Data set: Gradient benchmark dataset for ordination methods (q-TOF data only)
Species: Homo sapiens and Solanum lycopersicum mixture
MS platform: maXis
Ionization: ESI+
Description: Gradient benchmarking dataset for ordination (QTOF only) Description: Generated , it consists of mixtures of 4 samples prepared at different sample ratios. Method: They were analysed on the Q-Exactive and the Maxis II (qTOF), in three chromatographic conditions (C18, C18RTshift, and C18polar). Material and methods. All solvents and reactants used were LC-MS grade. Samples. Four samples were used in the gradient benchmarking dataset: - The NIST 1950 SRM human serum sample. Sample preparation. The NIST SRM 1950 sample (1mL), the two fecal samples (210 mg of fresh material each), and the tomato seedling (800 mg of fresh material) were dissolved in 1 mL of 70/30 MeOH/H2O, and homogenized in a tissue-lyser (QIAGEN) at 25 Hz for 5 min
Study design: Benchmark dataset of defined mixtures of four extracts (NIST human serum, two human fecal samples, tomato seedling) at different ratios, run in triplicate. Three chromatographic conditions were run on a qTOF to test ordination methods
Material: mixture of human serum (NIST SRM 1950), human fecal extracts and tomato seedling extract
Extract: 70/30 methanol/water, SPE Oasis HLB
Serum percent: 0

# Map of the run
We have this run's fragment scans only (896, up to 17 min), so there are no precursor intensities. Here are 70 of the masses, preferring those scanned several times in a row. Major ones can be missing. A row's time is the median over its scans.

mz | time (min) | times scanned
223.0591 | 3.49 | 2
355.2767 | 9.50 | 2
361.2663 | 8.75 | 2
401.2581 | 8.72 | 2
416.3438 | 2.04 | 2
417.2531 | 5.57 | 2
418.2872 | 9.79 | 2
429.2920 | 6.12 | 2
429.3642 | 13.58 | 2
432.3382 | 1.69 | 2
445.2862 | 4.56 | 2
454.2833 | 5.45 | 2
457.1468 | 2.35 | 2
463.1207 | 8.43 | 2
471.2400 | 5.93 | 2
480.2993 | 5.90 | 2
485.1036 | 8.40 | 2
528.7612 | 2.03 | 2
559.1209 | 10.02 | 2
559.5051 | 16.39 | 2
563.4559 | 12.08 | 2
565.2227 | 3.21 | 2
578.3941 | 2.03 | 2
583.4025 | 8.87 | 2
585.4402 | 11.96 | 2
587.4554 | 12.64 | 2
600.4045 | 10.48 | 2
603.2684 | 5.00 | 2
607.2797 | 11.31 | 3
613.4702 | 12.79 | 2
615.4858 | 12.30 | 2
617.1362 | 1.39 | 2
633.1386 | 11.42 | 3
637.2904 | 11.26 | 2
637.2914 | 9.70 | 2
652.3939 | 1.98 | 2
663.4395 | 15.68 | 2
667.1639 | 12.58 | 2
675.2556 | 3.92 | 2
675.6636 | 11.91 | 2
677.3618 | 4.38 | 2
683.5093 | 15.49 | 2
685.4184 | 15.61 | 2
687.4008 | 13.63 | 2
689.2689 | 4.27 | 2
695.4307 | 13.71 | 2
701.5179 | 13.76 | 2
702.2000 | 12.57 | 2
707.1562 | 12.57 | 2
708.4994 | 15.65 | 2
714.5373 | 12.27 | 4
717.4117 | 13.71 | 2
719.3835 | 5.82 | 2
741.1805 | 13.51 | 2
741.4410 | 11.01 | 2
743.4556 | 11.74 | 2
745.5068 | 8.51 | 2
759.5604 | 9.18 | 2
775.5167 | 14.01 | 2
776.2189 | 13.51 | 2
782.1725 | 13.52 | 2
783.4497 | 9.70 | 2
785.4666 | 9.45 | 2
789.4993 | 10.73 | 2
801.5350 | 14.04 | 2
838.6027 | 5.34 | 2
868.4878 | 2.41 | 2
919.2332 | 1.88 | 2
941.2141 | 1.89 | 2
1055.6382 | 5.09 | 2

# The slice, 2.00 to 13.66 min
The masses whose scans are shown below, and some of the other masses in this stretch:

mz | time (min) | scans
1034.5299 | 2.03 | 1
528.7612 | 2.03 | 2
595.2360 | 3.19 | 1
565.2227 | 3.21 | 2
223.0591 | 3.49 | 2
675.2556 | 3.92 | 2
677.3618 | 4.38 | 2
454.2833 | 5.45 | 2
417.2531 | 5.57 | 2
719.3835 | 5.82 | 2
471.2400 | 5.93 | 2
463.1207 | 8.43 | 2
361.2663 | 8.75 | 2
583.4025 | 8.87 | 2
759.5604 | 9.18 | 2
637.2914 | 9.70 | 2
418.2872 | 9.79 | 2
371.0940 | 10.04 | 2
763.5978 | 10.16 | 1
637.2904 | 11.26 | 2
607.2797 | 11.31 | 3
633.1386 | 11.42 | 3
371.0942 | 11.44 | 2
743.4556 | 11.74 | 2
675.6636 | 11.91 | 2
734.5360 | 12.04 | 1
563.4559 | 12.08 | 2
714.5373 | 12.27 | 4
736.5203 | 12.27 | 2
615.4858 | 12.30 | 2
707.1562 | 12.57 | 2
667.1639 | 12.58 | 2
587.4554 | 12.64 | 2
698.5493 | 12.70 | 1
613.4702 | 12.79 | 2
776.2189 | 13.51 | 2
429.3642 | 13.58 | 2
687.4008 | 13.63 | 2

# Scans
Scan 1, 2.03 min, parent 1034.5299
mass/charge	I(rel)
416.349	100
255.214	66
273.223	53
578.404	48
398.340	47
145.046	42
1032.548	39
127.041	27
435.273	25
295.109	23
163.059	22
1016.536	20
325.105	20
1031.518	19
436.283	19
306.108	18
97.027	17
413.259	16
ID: Ion formula probably C50H82NO21+. What was isolated is the M+2 isotope of that ion. Estimated probability 0.66.

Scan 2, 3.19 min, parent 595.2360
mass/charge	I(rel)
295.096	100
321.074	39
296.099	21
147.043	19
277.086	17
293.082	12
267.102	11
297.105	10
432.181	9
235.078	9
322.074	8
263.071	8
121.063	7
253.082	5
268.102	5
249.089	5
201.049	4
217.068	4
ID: [M+H]+ of C35H34N2O7; a weak lead is COc1cc(C2Oc3ccc(C=CC(=O)NCCc4ccc(O)cc4)cc3C2C(=O)NCCc2ccc(O)cc2)ccc1O or something close to it. Estimated probability 0.52.
Chance of each structure for C35H34N2O7 [M+H]+: COc1cc(C2Oc3ccc(C=CC(=O)NCCc4ccc(O)cc4)cc3C2C(=O)NCCc2ccc(O)cc2)ccc1O: 0.25; COc1cc(C=CC(=O)NCCc2ccc(O)cc2)cc2c1OC(c1ccc(O)cc1)C2C(=O)NCCc1ccc(O)cc1 (in silico): 0.07; other: 0.68
Peak formulas, by exact mass: 432.181: C26H26NO5+ (C9H9NO2 lost); 295.096: C18H15O4+; 293.082: C18H13O4+; 277.086: C18H13O3+; 267.102: C17H15O3+; 263.071: C17H11O3+; 253.082: C11H13N2O5+; 235.078: C16H11O2+; 217.068: C9H13O6+; 201.049: C7H9N2O5+; 147.043: C9H7O2+; 121.063: C3H9N2O3+

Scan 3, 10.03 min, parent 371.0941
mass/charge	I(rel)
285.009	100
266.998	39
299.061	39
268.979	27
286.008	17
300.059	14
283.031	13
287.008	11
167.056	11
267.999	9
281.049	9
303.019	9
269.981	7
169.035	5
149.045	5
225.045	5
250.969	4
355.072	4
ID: Reads as siloxane background ion. Estimated probability 0.95.

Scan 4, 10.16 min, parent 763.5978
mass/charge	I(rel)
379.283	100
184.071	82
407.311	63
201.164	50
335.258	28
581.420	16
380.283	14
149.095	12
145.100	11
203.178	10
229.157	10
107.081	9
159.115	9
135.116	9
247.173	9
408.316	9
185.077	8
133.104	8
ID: Tentatively the lipid PC 33:1 (C41H80NO8P, [M+NH4]+). Estimated probability 0.60.
Peak formulas, by exact mass: 581.420: C30H62O8P+ (C11H22N2 lost); 203.178: C15H23+; 201.164: C15H21+; 184.071: C5H15NO4P+; 149.095: C10H13O+; 145.100: C11H13+; 135.116: C10H15+; 107.081: C3H11N2O2+

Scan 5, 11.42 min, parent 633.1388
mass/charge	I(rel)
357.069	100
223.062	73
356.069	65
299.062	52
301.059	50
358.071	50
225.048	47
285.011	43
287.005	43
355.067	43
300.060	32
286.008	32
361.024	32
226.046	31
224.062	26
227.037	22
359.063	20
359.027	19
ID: Likely formula C27H30O16 ([M+Na]+, ion C27H30NaO16+). This ion alone may not settle the call. Estimated probability 0.70.
Peak formulas, by exact mass: 359.063: C14H15O11+; 359.027: C13H11O12+; 299.062: C9H15O11+; 287.005: C10H7O10+; 285.011: C7H9O12+; 223.062: C11H11O5+

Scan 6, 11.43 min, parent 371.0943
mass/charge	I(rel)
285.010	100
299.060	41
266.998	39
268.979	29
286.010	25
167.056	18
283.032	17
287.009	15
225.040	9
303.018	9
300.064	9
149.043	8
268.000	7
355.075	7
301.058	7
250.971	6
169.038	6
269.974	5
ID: Reads as siloxane background ion. Estimated probability 0.95.

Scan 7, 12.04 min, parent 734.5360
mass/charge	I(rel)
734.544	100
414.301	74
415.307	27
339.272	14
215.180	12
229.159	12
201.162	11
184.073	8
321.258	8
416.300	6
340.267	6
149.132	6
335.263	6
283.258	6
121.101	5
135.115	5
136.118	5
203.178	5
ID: [M+H]+ of C46H71NO6; a weak lead is CCC=CCC=CCC=CCC=CCC=CCCCC(=O)OC1CCC2(C)C(CCC3C2CC(O)C2(C)C(C(C)CCC(=O)NCC(=O)O)CCC32)C1 or something close to it. Estimated probability 0.50.
Chance of each structure for C46H71NO6 [M+H]+: CCC=CCC=CCC=CCC=CCC=CCCCC(=O)OC1CCC2(C)C(CCC3C2CC(O)C2(C)C(C(C)CCC(=O)NCC(=O)O)CCC32)C1: 0.40; other: 0.60
Peak formulas, by exact mass: 416.300: C22H42NO6+; 414.301: C26H40NO3+; 340.267: C23H34NO+; 321.258: C24H33+; 229.159: C16H21O+; 215.180: C16H23+; 203.178: C15H23+; 201.162: C15H21+; 149.132: C11H17+; 135.115: C10H15+; 121.101: C9H13+

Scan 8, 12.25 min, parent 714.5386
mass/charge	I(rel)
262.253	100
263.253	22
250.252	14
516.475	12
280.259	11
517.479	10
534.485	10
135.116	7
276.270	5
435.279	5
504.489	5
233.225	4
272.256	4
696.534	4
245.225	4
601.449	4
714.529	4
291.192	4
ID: Ion formula probably C36H76NO12+. This spectrum alone may not be enough to confirm it. Estimated probability 0.55.
Peak formulas, by exact mass: 714.529: precursor; 534.485: C34H64NO3+; 517.479: C31H65O5+ (C5H11NO7 lost); 516.475: C34H62NO2+; 276.270: C19H34N+; 272.256: C16H34NO2+; 262.253: C18H32N+; 250.252: C17H32N+; 233.225: C17H29+; 135.116: C10H15+

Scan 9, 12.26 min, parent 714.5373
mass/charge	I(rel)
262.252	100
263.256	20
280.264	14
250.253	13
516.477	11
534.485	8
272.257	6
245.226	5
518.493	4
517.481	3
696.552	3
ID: Ion formula probably C36H76NO12+. This spectrum alone may not be enough to confirm it. Estimated probability 0.58.
Peak formulas, by exact mass: 534.485: C34H64NO3+; 516.477: C34H62NO2+; 280.264: C18H34NO+; 272.257: C16H34NO2+; 262.252: C18H32N+; 250.253: C17H32N+; 245.226: C18H29+

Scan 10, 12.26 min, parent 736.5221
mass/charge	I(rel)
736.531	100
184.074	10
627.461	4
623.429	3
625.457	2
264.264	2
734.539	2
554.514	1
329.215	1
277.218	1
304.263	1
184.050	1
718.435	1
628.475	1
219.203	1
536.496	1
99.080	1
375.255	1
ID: Ion formula probably C42H75NO7P+. This scan alone may not settle the call. Estimated probability 0.63.
Peak formulas, by exact mass: 736.531: precursor; 625.457: C36H66O6P+ (C6H9NO lost); 554.514: C34H68NO4+ (C8H7O3P lost); 375.255: C23H35O4+; 304.263: C20H34NO+; 277.218: C18H29O2+; 99.080: C6H11O+

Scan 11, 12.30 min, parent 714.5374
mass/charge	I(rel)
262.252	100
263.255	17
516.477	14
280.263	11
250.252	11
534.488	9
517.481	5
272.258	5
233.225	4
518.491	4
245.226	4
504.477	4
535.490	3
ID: Ion formula probably C36H76NO12+. This spectrum alone may not be enough to confirm it. Estimated probability 0.54.
Peak formulas, by exact mass: 534.488: C34H64NO3+; 516.477: C34H62NO2+; 280.263: C18H34NO+; 272.258: C16H34NO2+; 262.252: C18H32N+; 250.252: C17H32N+

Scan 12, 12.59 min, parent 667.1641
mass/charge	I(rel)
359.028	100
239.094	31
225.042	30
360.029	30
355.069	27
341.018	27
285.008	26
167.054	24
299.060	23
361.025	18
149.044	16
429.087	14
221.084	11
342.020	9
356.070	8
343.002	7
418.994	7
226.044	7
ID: Reads as siloxane background ion. Estimated probability 0.95.

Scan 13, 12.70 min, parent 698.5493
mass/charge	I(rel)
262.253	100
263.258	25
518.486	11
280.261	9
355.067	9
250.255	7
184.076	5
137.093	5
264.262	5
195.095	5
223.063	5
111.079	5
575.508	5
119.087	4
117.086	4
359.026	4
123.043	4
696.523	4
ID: Tentatively the lipid HexCer 34:2;O2 (C40H75NO8, [M+H]+). Estimated probability 0.53.
Peak formulas, by exact mass: 575.508: C37H67O4+ (C3H9NO4 lost); 280.261: C18H34NO+; 262.253: C18H32N+; 250.255: C17H32N+; 184.076: C12H10NO+; 123.043: C7H7O2+; 111.079: C7H11O+

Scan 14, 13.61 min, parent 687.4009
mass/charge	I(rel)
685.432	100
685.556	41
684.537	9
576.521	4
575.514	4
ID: Ion formula probably C44H56NaO5+. This ion alone may not settle the call.

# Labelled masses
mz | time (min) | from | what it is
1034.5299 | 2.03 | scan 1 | perhaps an isotope peak of C50H82NO21+
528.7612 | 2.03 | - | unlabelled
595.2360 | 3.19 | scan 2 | tentatively COc1cc(C2Oc3ccc(C=CC(=O)NCCc4ccc(O)cc4)cc3C2C(=O)NCCc2ccc(O)cc2)ccc1O or an isomer, C35H34N2O7 [M+H]+
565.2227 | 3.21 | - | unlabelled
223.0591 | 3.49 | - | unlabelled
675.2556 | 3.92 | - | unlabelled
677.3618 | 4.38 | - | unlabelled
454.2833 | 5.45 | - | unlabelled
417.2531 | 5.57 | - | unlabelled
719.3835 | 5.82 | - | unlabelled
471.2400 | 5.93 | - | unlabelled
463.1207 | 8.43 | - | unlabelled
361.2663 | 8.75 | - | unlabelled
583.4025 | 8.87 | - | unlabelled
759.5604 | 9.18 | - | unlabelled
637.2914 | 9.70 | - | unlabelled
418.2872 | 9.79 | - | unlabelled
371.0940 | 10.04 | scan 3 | probably a siloxane background ion
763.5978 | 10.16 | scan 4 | tentatively PC 33:1, C41H80NO8P [M+NH4]+
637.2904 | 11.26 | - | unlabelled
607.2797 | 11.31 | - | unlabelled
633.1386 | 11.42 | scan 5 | probably C27H30O16 [M+Na]+
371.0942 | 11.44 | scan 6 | probably a siloxane background ion
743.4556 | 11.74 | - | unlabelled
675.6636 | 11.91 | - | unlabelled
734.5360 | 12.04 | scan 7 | tentatively CCC=CCC=CCC=CCC=CCC=CCCCC(=O)OC1CCC2(C)C(CCC3C2CC(O)C2(C)C(C(C)CCC(=O)NCC(=O)O)CCC32)C1 or an isomer, C46H71NO6 [M+H]+
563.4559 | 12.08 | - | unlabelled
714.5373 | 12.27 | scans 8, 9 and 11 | tentatively C36H76NO12+
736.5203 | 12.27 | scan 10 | tentatively C42H75NO7P+
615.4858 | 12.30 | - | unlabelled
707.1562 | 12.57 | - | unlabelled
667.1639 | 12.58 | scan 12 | probably a siloxane background ion
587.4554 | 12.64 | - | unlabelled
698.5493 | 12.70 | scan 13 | tentatively HexCer 34:2;O2, C40H75NO8 [M+H]+
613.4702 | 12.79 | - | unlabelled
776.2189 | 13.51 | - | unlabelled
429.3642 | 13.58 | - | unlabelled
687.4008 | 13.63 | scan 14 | tentatively C44H56NaO5+